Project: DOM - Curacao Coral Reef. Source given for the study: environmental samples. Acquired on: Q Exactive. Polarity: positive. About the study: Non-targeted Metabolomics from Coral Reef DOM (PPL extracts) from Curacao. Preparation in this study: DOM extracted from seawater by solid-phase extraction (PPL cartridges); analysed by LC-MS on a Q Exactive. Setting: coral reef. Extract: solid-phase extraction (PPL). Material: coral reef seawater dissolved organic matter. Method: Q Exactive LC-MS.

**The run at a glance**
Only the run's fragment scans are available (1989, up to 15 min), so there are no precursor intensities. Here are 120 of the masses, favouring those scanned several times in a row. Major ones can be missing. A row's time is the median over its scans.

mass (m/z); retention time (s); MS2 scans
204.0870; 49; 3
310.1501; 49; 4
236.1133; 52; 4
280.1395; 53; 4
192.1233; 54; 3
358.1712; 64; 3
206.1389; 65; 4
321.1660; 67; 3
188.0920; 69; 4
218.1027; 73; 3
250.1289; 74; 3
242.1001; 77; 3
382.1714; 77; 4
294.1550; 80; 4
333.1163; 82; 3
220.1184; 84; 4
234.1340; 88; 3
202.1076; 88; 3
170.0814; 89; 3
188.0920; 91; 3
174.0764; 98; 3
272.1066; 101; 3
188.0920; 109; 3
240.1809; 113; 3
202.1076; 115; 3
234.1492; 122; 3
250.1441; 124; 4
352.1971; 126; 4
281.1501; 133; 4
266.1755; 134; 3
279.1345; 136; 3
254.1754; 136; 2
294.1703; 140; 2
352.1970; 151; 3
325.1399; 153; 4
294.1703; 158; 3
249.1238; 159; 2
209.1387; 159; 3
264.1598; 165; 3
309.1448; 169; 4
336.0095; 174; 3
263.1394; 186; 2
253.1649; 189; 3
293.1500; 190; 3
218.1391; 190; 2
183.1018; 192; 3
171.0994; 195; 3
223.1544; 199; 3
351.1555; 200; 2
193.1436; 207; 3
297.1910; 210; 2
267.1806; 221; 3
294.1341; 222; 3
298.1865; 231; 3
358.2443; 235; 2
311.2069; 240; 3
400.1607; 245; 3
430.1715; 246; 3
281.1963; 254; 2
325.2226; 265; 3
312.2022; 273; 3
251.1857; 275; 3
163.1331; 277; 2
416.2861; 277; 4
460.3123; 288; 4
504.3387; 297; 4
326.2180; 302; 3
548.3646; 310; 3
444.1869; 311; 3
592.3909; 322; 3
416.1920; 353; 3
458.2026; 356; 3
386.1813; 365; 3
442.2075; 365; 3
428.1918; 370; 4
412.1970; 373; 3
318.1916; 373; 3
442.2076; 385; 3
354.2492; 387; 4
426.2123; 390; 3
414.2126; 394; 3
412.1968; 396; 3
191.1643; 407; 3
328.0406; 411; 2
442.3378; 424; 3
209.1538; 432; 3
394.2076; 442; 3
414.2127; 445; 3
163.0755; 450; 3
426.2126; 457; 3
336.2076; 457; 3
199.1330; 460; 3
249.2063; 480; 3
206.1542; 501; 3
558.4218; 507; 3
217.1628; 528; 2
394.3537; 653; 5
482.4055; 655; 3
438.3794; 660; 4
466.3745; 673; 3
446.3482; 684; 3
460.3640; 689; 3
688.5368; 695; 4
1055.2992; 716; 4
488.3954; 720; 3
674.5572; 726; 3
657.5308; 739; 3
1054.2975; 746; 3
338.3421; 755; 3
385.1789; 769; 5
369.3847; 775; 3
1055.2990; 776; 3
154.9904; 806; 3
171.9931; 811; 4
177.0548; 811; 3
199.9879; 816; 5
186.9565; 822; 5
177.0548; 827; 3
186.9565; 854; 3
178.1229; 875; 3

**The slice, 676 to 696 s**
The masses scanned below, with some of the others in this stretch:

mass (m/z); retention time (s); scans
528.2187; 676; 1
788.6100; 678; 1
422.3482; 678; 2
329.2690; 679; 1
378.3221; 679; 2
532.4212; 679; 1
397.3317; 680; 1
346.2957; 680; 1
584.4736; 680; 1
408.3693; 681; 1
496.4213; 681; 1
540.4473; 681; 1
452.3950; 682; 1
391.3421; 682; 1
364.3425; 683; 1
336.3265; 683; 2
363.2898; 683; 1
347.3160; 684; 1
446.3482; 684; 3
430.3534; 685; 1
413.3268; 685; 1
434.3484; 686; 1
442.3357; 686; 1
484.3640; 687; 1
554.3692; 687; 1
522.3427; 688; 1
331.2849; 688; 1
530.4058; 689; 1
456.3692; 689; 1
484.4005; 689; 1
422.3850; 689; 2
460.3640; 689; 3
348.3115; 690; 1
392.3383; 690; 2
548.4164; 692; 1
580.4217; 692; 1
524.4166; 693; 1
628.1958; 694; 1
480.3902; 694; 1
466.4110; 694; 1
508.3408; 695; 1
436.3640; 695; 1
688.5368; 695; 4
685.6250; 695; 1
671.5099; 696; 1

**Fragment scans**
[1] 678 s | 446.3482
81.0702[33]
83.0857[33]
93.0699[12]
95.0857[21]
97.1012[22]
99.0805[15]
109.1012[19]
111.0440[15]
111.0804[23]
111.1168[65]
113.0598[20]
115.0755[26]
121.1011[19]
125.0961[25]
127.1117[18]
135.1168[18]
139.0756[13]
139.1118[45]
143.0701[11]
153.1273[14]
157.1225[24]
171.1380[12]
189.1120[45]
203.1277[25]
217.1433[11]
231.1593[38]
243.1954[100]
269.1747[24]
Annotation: Ion C24H48NO6+, likely [M+NH4]+ of C24H44O6; structure open. (p = 0.96).
Peaks:
  81.0702 C6H9+
  83.0857 C6H11+
  93.0699 C7H9+
  95.0857 C7H11+
  97.1012 C7H13+
  99.0805 C6H11O+
  109.1012 C8H13+
  111.0440 C6H7O2+
  111.0804 C7H11O+
  111.1168 C8H15+
  113.0598 C6H9O2+
  115.0755 C6H11O2+
  121.1011 C9H13+
  125.0961 C8H13O+
  127.1117 C8H15O+
  135.1168 C10H15+
  139.0756 C8H11O2+
  139.1118 C9H15O+
  143.0701 C7H11O3+
  153.1273 C10H17O+
  157.1225 C9H17O2+
  171.1380 C10H19O2+
  189.1120 C9H17O4+
  203.1277 C10H19O4+
  217.1433 C11H21O4+
  231.1593 C12H23O4+
  243.1954 C14H27O3+

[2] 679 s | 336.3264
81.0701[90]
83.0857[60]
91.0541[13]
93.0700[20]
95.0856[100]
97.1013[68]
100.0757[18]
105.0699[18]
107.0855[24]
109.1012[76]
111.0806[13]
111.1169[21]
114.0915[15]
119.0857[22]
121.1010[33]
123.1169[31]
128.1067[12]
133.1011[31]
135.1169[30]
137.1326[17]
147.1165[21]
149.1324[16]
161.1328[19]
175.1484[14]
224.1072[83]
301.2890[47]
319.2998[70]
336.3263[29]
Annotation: A weak lead: FA 22:2 amide, C22H41NO, [M+H]+. (p = 0.72).
Peaks:
  81.0701 C6H9+
  83.0857 C6H11+
  91.0541 C7H7+
  93.0700 C7H9+
  95.0856 C7H11+
  97.1013 C7H13+
  100.0757 C5H10NO+
  105.0699 C8H9+
  107.0855 C8H11+
  109.1012 C8H13+
  111.0806 C7H11O+
  111.1169 C8H15+
  114.0915 C6H12NO+
  119.0857 C9H11+
  121.1010 C9H13+
  123.1169 C9H15+
  128.1067 C7H14NO+
  133.1011 C10H13+
  135.1169 C10H15+
  137.1326 C10H17+ (loss of C12H25NO)
  147.1165 C11H15+
  149.1324 C11H17+ (loss of C11H25NO)
  161.1328 C12H17+
  175.1484 C13H19+
  301.2890 C22H37+ (loss of H2O + NH3)
  319.2998 C22H39O+ (loss of NH3)
  336.3263 C22H42NO+ precursor

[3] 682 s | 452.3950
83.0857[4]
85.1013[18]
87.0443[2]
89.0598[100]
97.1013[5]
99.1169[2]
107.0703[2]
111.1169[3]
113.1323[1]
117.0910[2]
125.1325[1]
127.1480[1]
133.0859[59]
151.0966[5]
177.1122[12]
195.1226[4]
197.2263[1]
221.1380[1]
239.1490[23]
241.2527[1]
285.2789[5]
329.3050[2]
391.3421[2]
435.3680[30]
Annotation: Likely CCCCCCCCCCCCCCOCCOCCOCCOCCOCCO or a close isomer (C24H50O6, [M+NH4]+). (p = 0.73). Likely class: Organooxygen compounds.
Peaks:
  85.1013 C6H13+
  97.1013 C7H13+
  151.0966 C6H15O4+
  239.1490 C10H23O6+
  435.3680 C24H51O6+ (loss of NH3)

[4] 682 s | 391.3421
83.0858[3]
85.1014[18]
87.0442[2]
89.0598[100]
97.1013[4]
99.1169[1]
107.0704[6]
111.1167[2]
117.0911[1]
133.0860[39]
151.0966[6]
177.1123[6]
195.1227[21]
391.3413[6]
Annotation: Ion formula C22H47O5+; adduct and structure open. (p = 1.00). Likely class: Organooxygen compounds.
Peaks:
  85.1014 C6H13+
  107.0704 C4H11O3+
  151.0966 C6H15O4+
  195.1227 C8H19O5+ (loss of C14H28)
  391.3413 C22H47O5+ precursor

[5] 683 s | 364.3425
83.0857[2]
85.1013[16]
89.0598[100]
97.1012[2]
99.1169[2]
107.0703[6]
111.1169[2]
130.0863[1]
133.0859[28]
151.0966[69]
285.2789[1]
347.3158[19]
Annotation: [M+NH4]+ of C20H42O4; a weak lead is 2-[2-(2-tetradecoxyethoxy)ethoxy]ethanol, CCCCCCCCCCCCCCOCCOCCOCCO or something close to it. (p = 0.61). Likely class: Organooxygen compounds.
Peaks:
  85.1013 C6H13+
  107.0703 C4H11O3+
  151.0966 C6H15O4+
  347.3158 C20H43O4+ (loss of NH3)

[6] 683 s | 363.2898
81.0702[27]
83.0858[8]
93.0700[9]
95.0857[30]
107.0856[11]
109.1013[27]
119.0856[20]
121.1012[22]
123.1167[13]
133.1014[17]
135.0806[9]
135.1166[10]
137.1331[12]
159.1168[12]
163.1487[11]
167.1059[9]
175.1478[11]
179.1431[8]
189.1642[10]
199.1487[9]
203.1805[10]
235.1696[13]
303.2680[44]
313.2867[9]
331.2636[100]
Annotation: Ion C23H39O3+, likely [M+H]+ of C23H38O3; structure open. (p = 0.86).
Peaks:
  81.0702 C6H9+
  83.0858 C6H11+
  93.0700 C7H9+
  95.0857 C7H11+
  107.0856 C8H11+
  109.1013 C8H13+
  119.0856 C9H11+
  121.1012 C9H13+
  123.1167 C9H15+
  133.1014 C10H13+
  135.0806 C9H11O+
  135.1166 C10H15+
  137.1331 C10H17+
  159.1168 C12H15+
  163.1487 C12H19+
  167.1059 C10H15O2+ (loss of C13H24O)
  175.1478 C13H19+ (loss of C10H20O3)
  179.1431 C12H19O+ (loss of C11H20O2)
  189.1642 C14H21+ (loss of C9H18O3)
  199.1487 C15H19+
  203.1805 C15H23+ (loss of C8H16O3)
  235.1696 C15H23O2+ (loss of C8H16O)
  303.2680 C21H35O+ (loss of C2H4O2)
  331.2636 C22H35O2+ (loss of CH4O)

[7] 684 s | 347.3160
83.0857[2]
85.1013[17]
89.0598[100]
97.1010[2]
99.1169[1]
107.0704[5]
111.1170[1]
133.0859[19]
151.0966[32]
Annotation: Elutes with scan 5, and together they fit one molecule, C20H42O4, as [M+NH4]+ there and [M+H]+ here. The ion is then C20H43O4+.
Peaks:
  85.1013 C6H13+
  107.0704 C4H11O3+
  151.0966 C6H15O4+ (loss of C14H28)

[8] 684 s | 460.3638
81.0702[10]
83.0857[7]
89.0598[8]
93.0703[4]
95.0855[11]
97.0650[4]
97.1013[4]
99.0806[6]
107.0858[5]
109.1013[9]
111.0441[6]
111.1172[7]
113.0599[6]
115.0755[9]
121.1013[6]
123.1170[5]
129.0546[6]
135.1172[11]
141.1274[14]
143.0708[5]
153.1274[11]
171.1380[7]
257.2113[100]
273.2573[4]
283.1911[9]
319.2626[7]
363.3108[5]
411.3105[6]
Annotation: Ion C25H50NO6+, likely [M+NH4]+ of C25H46O6; structure open. (p = 0.84).
Peaks:
  81.0702 C6H9+
  83.0857 C6H11+
  93.0703 C7H9+
  95.0855 C7H11+
  97.0650 C6H9O+
  97.1013 C7H13+
  99.0806 C6H11O+
  107.0858 C8H11+
  109.1013 C8H13+
  111.0441 C6H7O2+
  111.1172 C8H15+
  113.0599 C6H9O2+
  115.0755 C6H11O2+
  121.1013 C9H13+
  123.1170 C9H15+
  129.0546 C6H9O3+
  135.1172 C10H15+
  141.1274 C9H17O+
  143.0708 C7H11O3+
  153.1274 C10H17O+
  171.1380 C10H19O2+
  257.2113 C15H29O3+
  363.3108 C20H43O5+ (loss of C5H7NO)
  411.3105 C24H43O5+

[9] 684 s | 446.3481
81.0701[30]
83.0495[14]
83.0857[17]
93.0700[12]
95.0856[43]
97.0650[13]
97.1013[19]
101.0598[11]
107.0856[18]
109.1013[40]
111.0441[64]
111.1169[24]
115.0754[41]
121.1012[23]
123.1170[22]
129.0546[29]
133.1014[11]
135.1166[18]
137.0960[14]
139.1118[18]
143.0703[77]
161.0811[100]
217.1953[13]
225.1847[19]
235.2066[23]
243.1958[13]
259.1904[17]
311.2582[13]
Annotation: Ion C24H48NO6+, likely [M+NH4]+ of C24H44O6; structure open. (p = 0.96).
Peaks:
  81.0701 C6H9+
  83.0495 C5H7O+
  83.0857 C6H11+
  93.0700 C7H9+
  95.0856 C7H11+
  97.0650 C6H9O+
  97.1013 C7H13+
  101.0598 C5H9O2+
  107.0856 C8H11+
  109.1013 C8H13+
  111.0441 C6H7O2+
  111.1169 C8H15+
  115.0754 C6H11O2+
  121.1012 C9H13+
  123.1170 C9H15+
  129.0546 C6H9O3+
  133.1014 C10H13+
  135.1166 C10H15+
  137.0960 C9H13O+
  139.1118 C9H15O+
  143.0703 C7H11O3+
  161.0811 C7H13O4+
  217.1953 C16H25+
  225.1847 C14H25O2+
  235.2066 C16H27O+
  243.1958 C14H27O3+
  259.1904 C14H27O4+ (loss of C10H21NO2)
  311.2582 C19H35O3+ (loss of C5H13NO3)

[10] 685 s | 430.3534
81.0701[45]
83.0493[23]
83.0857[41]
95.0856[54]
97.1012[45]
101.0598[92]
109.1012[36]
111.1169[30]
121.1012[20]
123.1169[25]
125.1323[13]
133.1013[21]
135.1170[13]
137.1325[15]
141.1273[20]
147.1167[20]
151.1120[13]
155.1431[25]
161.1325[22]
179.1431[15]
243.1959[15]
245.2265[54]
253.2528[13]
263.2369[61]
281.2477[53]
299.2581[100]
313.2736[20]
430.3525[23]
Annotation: Ion C24H48NO5+, likely [M+NH4]+ of C24H44O5; structure open. This scan alone may not settle the call. (p = 0.84).
Possible structures for C24H44O5 [M+NH4]+ (probability):
  CCCCCCCCCCCCCCCCC1(OC)C=CC(CC(=O)OC)OO1: 14%
  something else: 86%
Peaks:
  81.0701 C6H9+
  83.0493 C5H7O+
  83.0857 C6H11+
  95.0856 C7H11+
  97.1012 C7H13+
  101.0598 C5H9O2+
  109.1012 C8H13+
  111.1169 C8H15+
  121.1012 C9H13+
  123.1169 C9H15+
  125.1323 C9H17+
  133.1013 C10H13+
  135.1170 C10H15+
  137.1325 C10H17+
  141.1273 C9H17O+
  147.1167 C11H15+
  151.1120 C10H15O+
  155.1431 C10H19O+
  161.1325 C12H17+
  179.1431 C12H19O+
  243.1959 C14H27O3+ (loss of C10H21NO2)
  253.2528 C17H33O+ (loss of C7H15NO4)
  281.2477 C18H33O2+ (loss of C6H15NO3)
  299.2581 C18H35O3+ (loss of C6H13NO2)
  313.2736 C19H37O3+ (loss of C5H11NO2)
  430.3525 C24H48NO5+ precursor

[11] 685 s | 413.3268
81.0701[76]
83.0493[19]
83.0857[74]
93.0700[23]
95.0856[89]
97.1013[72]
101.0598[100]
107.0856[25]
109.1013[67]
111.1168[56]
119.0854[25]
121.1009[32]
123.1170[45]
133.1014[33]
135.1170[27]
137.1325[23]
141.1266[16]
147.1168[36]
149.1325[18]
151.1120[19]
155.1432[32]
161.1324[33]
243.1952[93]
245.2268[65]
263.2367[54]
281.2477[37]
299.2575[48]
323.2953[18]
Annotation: Appears at about the same time as scan 10, and the two masses fit one molecule, C24H44O5, as [M+NH4]+ there and [M+H]+ here. The ion is then C24H45O5+.
Peaks:
  81.0701 C6H9+
  83.0493 C5H7O+
  83.0857 C6H11+
  93.0700 C7H9+
  95.0856 C7H11+
  97.1013 C7H13+
  101.0598 C5H9O2+
  107.0856 C8H11+
  109.1013 C8H13+
  111.1168 C8H15+
  119.0854 C9H11+
  121.1009 C9H13+
  123.1170 C9H15+
  133.1014 C10H13+
  135.1170 C10H15+
  137.1325 C10H17+
  141.1266 C9H17O+
  147.1168 C11H15+
  149.1325 C11H17+
  151.1120 C10H15O+
  155.1432 C10H19O+
  161.1324 C12H17+
  243.1952 C14H27O3+ (loss of C10H18O2)
  263.2367 C18H31O+ (loss of C6H14O4)
  281.2477 C18H33O2+ (loss of C6H12O3)
  299.2575 C18H35O3+ (loss of C6H10O2)
  323.2953 C21H39O2+ (loss of C3H6O3)

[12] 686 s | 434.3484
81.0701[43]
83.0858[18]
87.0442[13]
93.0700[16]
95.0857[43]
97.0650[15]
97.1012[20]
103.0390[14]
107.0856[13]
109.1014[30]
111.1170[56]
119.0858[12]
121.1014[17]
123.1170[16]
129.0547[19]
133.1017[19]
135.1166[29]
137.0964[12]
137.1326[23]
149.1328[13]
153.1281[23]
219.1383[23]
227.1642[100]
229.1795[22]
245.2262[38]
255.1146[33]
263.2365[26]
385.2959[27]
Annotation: Best ion formula, uncertain: C23H48NO6+. (p = 0.56).
Peaks:
  81.0701 C6H9+
  83.0858 C6H11+
  87.0442 C4H7O2+
  93.0700 C7H9+
  95.0857 C7H11+
  97.0650 C6H9O+
  97.1012 C7H13+
  103.0390 C4H7O3+
  107.0856 C8H11+
  109.1014 C8H13+
  111.1170 C8H15+
  119.0858 C9H11+
  121.1014 C9H13+
  123.1170 C9H15+
  129.0547 C6H9O3+
  133.1017 C10H13+
  135.1166 C10H15+
  137.0964 C9H13O+
  137.1326 C10H17+
  149.1328 C11H17+
  153.1281 C10H17O+
  219.1383 C14H19O2+
  227.1642 C13H23O3+
  229.1795 C13H25O3+
  385.2959 C22H41O5+

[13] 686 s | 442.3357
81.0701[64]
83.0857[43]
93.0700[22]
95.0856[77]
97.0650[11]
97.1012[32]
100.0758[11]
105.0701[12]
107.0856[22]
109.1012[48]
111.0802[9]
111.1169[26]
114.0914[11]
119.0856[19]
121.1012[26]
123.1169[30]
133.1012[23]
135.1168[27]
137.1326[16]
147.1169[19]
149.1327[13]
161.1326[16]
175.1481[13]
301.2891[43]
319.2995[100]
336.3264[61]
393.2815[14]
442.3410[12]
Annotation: C25H48NO3S+ fits the precursor's mass; [M+H]+ of C25H47NO3S. Structure not assigned.
Peaks:
  81.0701 C6H9+
  83.0857 C6H11+
  93.0700 C7H9+
  95.0856 C7H11+
  97.0650 C6H9O+
  97.1012 C7H13+
  100.0758 C5H10NO+
  105.0701 C8H9+
  107.0856 C8H11+
  109.1012 C8H13+
  111.0802 C7H11O+
  111.1169 C8H15+
  114.0914 C6H12NO+
  119.0856 C9H11+
  121.1012 C9H13+
  123.1169 C9H15+
  133.1012 C10H13+
  135.1168 C10H15+
  137.1326 C10H17+
  147.1169 C11H15+
  149.1327 C11H17+
  161.1326 C12H17+
  175.1481 C13H19+
  301.2891 C22H37+
  319.2995 C22H39O+ (loss of C3H9NO2S)
  336.3264 C22H42NO+ (loss of C3H6O2S)
  393.2815 C24H41O2S+

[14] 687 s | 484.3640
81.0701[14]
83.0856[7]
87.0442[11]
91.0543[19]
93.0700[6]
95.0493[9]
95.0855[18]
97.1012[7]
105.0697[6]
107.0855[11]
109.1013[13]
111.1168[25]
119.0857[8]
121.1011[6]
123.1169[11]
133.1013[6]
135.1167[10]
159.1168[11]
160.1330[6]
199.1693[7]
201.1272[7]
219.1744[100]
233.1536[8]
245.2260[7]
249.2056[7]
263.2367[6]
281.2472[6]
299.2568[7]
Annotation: Best ion formula, uncertain: C27H50NO6+. (p = 0.84).
Peaks:
  81.0701 C6H9+
  83.0856 C6H11+
  87.0442 C4H7O2+
  91.0543 C7H7+
  93.0700 C7H9+
  95.0493 C6H7O+
  95.0855 C7H11+
  97.1012 C7H13+
  105.0697 C8H9+
  107.0855 C8H11+
  109.1013 C8H13+
  111.1168 C8H15+
  119.0857 C9H11+
  121.1011 C9H13+
  123.1169 C9H15+
  133.1013 C10H13+
  135.1167 C10H15+
  159.1168 C12H15+
  160.1330 C8H18NO2+
  199.1693 C12H23O2+
  201.1272 C14H17O+
  219.1744 C15H23O+
  233.1536 C15H21O2+
  245.2260 C18H29+
  249.2056 C13H29O4+
  263.2367 C18H31O+
  281.2472 C18H33O2+

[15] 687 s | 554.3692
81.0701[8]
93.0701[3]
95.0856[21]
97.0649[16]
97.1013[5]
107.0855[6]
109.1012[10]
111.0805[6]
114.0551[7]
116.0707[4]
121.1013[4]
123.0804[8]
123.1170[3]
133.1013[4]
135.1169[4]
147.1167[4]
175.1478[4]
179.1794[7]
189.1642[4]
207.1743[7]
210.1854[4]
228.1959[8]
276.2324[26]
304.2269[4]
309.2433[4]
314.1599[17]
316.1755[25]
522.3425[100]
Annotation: Ion C30H52NO8+, likely [M+H]+ of C30H51NO8; structure open. (p = 0.90). Likely class: Peptidomimetics.
Peaks:
  81.0701 C6H9+
  95.0856 C7H11+
  97.0649 C6H9O+
  97.1013 C7H13+
  107.0855 C8H11+
  109.1012 C8H13+
  111.0805 C7H11O+
  114.0551 C5H8NO2+
  116.0707 C5H10NO2+
  121.1013 C9H13+
  123.0804 C8H11O+
  179.1794 C13H23+
  189.1642 C14H21+
  207.1743 C14H23O+
  210.1854 C13H24NO+
  228.1959 C13H26NO2+
  276.2324 C18H30NO+
  304.2269 C19H30NO2+
  314.1599 C15H24NO6+
  316.1755 C15H26NO6+
  522.3425 C29H48NO7+ (loss of CH4O)

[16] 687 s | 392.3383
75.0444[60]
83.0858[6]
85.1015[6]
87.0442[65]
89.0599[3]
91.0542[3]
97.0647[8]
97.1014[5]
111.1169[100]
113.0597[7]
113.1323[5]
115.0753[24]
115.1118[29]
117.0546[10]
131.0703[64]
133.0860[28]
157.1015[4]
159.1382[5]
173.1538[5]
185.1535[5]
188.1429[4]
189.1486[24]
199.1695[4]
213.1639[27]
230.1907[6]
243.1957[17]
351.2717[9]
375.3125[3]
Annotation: Tentative formulas, best first: C21H46NO5+ 0.61. If C21H46NO5+: fragments: 213.1639 C16H21+, 189.1486 C10H21O3+, 185.1535 C11H21O2+, 173.1538 C10H21O2+, 159.1382 C9H19O2+, 131.0703 C6H11O3+, 117.0546 C5H9O3+, 115.1118 C7H15O+, 115.0753 C6H11O2+, 113.1323 C8H17+, 113.0597 C6H9O2+, 111.1169 C8H15+, 97.1014 C7H13+, 97.0647 C6H9O+, 87.0442 C4H7O2+, 85.1015 C6H13+, 83.0858 C6H11+, 75.0444 C3H7O2+.

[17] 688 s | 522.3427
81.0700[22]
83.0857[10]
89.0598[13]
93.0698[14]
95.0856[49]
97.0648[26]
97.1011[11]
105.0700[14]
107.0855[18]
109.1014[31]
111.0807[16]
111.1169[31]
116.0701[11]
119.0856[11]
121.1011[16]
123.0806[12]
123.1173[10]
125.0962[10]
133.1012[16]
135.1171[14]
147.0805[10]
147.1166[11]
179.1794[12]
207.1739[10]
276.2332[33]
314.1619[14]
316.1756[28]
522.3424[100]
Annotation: [M+H-H2O]+ of C29H49NO8; a weak lead is Methyl tumonoate B, CCCCCCCC=C(C)C(O)C(C)C(=O)N1CCCC1C(=O)OC(C(=O)OC(C)C(=O)OC)C(C)CC or something close to it. (p = 0.51). Likely class: Peptidomimetics.
Possible structures for C29H49NO8 [M+H-H2O]+ (probability):
  Methyl tumonoate B, CCCCCCCC=C(C)C(O)C(C)C(=O)N1CCCC1C(=O)OC(C(=O)OC(C)C(=O)OC)C(C)CC: 27%
  something else: 73%
Peaks:
  81.0700 C6H9+
  83.0857 C6H11+
  93.0698 C7H9+
  95.0856 C7H11+
  97.0648 C6H9O+
  97.1011 C7H13+
  105.0700 C8H9+
  107.0855 C8H11+
  109.1014 C8H13+
  111.0807 C7H11O+
  111.1169 C8H15+
  116.0701 C5H10NO2+
  119.0856 C9H11+
  121.1011 C9H13+
  123.0806 C8H11O+
  123.1173 C9H15+
  125.0962 C8H13O+
  133.1012 C10H13+
  135.1171 C10H15+
  147.0805 C10H11O+
  147.1166 C11H15+
  179.1794 C13H23+
  207.1739 C14H23O+
  276.2332 C18H30NO+
  316.1756 C15H26NO6+
  522.3424 C29H48NO7+ precursor

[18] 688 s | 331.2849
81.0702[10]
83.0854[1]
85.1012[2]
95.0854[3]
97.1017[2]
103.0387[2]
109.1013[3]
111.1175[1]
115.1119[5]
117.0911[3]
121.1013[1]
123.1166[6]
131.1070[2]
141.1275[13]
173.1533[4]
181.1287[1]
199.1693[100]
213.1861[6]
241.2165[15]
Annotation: Ion C19H39O4+, likely [M+H]+ of C19H38O4; structure open. (p = 0.99). Likely class: Fatty Acyls.
Peaks:
  81.0702 C6H9+
  115.1119 C7H15O+
  123.1166 C9H15+
  141.1275 C9H17O+ (loss of C10H22O3)
  199.1693 C12H23O2+ (loss of C7H16O2)
  241.2165 C15H29O2+ (loss of C4H10O2)

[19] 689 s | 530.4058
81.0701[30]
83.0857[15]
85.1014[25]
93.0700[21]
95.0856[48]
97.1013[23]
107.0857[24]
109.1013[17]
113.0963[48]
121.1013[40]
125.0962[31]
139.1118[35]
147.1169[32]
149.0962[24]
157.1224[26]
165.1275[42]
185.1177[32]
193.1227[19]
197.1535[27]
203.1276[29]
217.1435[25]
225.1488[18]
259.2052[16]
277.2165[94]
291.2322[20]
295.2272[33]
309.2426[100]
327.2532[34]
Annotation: Best ion formula, uncertain: C29H56NO7+. (p = 0.72).
Peaks:
  81.0701 C6H9+
  83.0857 C6H11+
  85.1014 C6H13+
  93.0700 C7H9+
  95.0856 C7H11+
  97.1013 C7H13+
  107.0857 C8H11+
  109.1013 C8H13+
  113.0963 C7H13O+
  121.1013 C9H13+
  125.0962 C8H13O+
  139.1118 C9H15O+
  147.1169 C11H15+
  149.0962 C10H13O+
  157.1224 C9H17O2+
  165.1275 C11H17O+
  185.1177 C10H17O3+
  193.1227 C12H17O2+
  197.1535 C12H21O2+
  203.1276 C10H19O4+
  217.1435 C11H21O4+
  225.1488 C13H21O3+
  259.2052 C18H27O+
  277.2165 C18H29O2+
  291.2322 C19H31O2+
  295.2272 C18H31O3+
  309.2426 C19H33O3+
  327.2532 C19H35O4+

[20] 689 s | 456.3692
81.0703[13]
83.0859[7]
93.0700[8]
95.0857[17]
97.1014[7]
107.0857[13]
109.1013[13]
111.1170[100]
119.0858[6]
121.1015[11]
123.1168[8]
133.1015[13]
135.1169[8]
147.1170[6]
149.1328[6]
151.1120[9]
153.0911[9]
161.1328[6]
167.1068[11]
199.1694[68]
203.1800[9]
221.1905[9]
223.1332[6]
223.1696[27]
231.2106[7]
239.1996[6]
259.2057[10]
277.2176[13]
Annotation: Best ion formula, uncertain: C26H50NO5+. (p = 0.82).
Peaks:
  81.0703 C6H9+
  83.0859 C6H11+
  93.0700 C7H9+
  95.0857 C7H11+
  97.1014 C7H13+
  107.0857 C8H11+
  109.1013 C8H13+
  111.1170 C8H15+
  119.0858 C9H11+
  121.1015 C9H13+
  123.1168 C9H15+
  133.1015 C10H13+
  135.1169 C10H15+
  147.1170 C11H15+
  149.1328 C11H17+
  151.1120 C10H15O+
  153.0911 C9H13O2+
  161.1328 C12H17+
  167.1068 C10H15O2+
  199.1694 C12H23O2+
  203.1800 C15H23+
  221.1905 C15H25O+
  223.1332 C13H19O3+
  223.1696 C14H23O2+
  231.2106 C17H27+

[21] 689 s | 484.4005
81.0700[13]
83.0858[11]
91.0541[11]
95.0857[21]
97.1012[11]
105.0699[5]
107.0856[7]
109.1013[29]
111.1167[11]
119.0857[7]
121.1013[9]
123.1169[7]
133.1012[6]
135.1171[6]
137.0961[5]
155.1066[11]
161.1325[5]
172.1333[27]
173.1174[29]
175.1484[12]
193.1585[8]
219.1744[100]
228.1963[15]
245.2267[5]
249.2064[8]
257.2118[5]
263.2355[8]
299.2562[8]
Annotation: Best ion formula, uncertain: C28H54NO5+. (p = 0.72).
Peaks:
  81.0700 C6H9+
  83.0858 C6H11+
  91.0541 C7H7+
  95.0857 C7H11+
  97.1012 C7H13+
  105.0699 C8H9+
  107.0856 C8H11+
  109.1013 C8H13+
  111.1167 C8H15+
  119.0857 C9H11+
  121.1013 C9H13+
  123.1169 C9H15+
  133.1012 C10H13+
  135.1171 C10H15+
  137.0961 C9H13O+
  155.1066 C9H15O2+
  161.1325 C12H17+
  172.1333 C9H18NO2+
  173.1174 C9H17O3+
  175.1484 C13H19+
  193.1585 C13H21O+
  219.1744 C15H23O+
  228.1963 C13H26NO2+
  245.2267 C18H29+
  249.2064 C13H29O4+
  257.2118 C15H29O3+

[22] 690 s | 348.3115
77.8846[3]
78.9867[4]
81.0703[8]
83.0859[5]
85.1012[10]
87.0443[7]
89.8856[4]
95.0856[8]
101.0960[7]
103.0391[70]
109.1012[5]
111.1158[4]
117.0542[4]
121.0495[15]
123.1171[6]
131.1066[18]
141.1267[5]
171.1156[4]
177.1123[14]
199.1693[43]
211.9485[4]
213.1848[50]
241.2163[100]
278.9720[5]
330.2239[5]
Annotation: Elutes with scan 18, and together they fit one molecule, C19H38O4, as [M+H]+ there and [M+NH4]+ here. That would make the ion C19H42NO4+.

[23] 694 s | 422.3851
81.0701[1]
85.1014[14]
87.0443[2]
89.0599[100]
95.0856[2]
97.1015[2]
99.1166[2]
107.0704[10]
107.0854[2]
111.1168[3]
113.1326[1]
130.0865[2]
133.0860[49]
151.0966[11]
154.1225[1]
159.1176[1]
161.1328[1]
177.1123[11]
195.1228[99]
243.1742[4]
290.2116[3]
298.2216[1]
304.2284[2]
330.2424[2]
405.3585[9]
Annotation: Low-mass fragments fit 151.0966 C6H15O4+, 133.0860 C6H13O3+, 107.0704 C4H11O3+, 89.0599 C4H9O2+, 85.1014 C6H13+.

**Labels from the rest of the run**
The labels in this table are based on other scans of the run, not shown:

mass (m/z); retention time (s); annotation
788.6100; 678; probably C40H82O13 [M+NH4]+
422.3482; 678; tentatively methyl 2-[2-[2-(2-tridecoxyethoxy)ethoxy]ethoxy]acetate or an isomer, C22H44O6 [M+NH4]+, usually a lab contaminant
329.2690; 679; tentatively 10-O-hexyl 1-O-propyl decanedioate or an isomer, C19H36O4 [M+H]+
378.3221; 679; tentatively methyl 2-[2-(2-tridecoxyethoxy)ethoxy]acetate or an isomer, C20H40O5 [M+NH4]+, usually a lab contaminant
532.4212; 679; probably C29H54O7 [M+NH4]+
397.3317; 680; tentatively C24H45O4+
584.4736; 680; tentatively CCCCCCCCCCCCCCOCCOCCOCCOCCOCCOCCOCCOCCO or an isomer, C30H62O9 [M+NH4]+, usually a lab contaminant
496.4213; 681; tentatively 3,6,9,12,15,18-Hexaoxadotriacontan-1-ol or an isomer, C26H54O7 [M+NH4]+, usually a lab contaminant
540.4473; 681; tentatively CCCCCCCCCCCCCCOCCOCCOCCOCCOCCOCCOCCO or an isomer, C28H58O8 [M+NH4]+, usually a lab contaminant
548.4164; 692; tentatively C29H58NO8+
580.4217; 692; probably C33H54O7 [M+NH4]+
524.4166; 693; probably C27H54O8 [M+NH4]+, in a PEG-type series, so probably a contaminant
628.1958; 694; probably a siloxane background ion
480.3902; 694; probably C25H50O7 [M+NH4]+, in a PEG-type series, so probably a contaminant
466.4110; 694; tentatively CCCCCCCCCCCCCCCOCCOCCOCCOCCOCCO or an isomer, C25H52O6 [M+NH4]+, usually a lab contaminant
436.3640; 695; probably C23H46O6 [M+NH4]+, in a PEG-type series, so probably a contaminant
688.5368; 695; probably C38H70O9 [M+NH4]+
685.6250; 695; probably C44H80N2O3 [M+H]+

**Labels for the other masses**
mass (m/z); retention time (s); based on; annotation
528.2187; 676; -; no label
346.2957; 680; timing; probably [M+NH4]+ of the molecule that gives 329.2690 (tentatively 10-O-hexyl 1-O-propyl decanedioate or an isomer)
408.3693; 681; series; likely a PEG-type polymer or detergent, in a series with steps of C2H4O
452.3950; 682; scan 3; likely CCCCCCCCCCCCCCOCCOCCOCCOCCOCCO or an isomer, C24H50O6 [M+NH4]+, usually a lab contaminant
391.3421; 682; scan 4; C22H47O5+
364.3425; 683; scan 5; tentatively 2-[2-(2-tetradecoxyethoxy)ethoxy]ethanol or an isomer, C20H42O4 [M+NH4]+, usually a lab contaminant
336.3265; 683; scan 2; tentatively FA 22:2 amide, C22H41NO [M+H]+, usually a lab contaminant
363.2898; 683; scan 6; probably C23H38O3 [M+H]+
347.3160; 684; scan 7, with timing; probably [M+H]+ of the molecule that gives 364.3425 (tentatively 2-[2-(2-tetradecoxyethoxy)ethoxy]ethanol or an isomer), usually a lab contaminant
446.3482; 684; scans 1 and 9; probably C24H44O6 [M+NH4]+
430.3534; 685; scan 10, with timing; probably [M+NH4]+ of the molecule that gives 413.3268 (C24H44O5)
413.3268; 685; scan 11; probably C24H44O5 [M+H]+
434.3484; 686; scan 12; tentatively C23H48NO6+
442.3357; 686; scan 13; probably C25H47NO3S [M+H]+
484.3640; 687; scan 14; tentatively C27H50NO6+
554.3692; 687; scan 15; probably C30H51NO8 [M+H]+
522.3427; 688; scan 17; tentatively Methyl tumonoate B or an isomer, C29H49NO8 [M+H-H2O]+
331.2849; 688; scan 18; probably C19H38O4 [M+H]+
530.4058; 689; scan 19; tentatively C29H56NO7+
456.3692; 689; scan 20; tentatively C26H50NO5+
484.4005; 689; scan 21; tentatively C28H54NO5+
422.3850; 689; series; likely a PEG-type polymer or detergent, in a series with steps of C2H4O
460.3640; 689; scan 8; probably C25H46O6 [M+NH4]+
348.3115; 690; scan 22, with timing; probably [M+NH4]+ of the molecule that gives 331.2849 (C19H38O4)
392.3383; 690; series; likely a PEG-type polymer or detergent, in a series with steps of C2H4O
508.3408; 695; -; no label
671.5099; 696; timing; probably [M+H]+ of the molecule that gives 688.5368 (C38H70O9)

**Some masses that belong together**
- At 679 s, 2 masses probably come from one molecule, tentatively 10-O-hexyl 1-O-propyl decanedioate or an isomer (C19H36O4): 329.2690 [M+H]+ and 346.2957 [M+NH4]+.
- At 683 s, 2 masses probably come from one molecule, tentatively 2-[2-(2-tetradecoxyethoxy)ethoxy]ethanol or an isomer (C20H42O4), usually a lab contaminant: 364.3425 [M+NH4]+ and 347.3160 [M+H]+.
- At 685 s, 2 masses probably come from one molecule, C24H44O5: 413.3268 [M+H]+ and 430.3534 [M+NH4]+.
- At 688 s, 2 masses probably come from one molecule, C19H38O4: 331.2849 [M+H]+ and 348.3115 [M+NH4]+.
- At 695 s, 2 masses probably come from one molecule, C38H70O9: 688.5368 [M+NH4]+ and 671.5099 [M+H]+.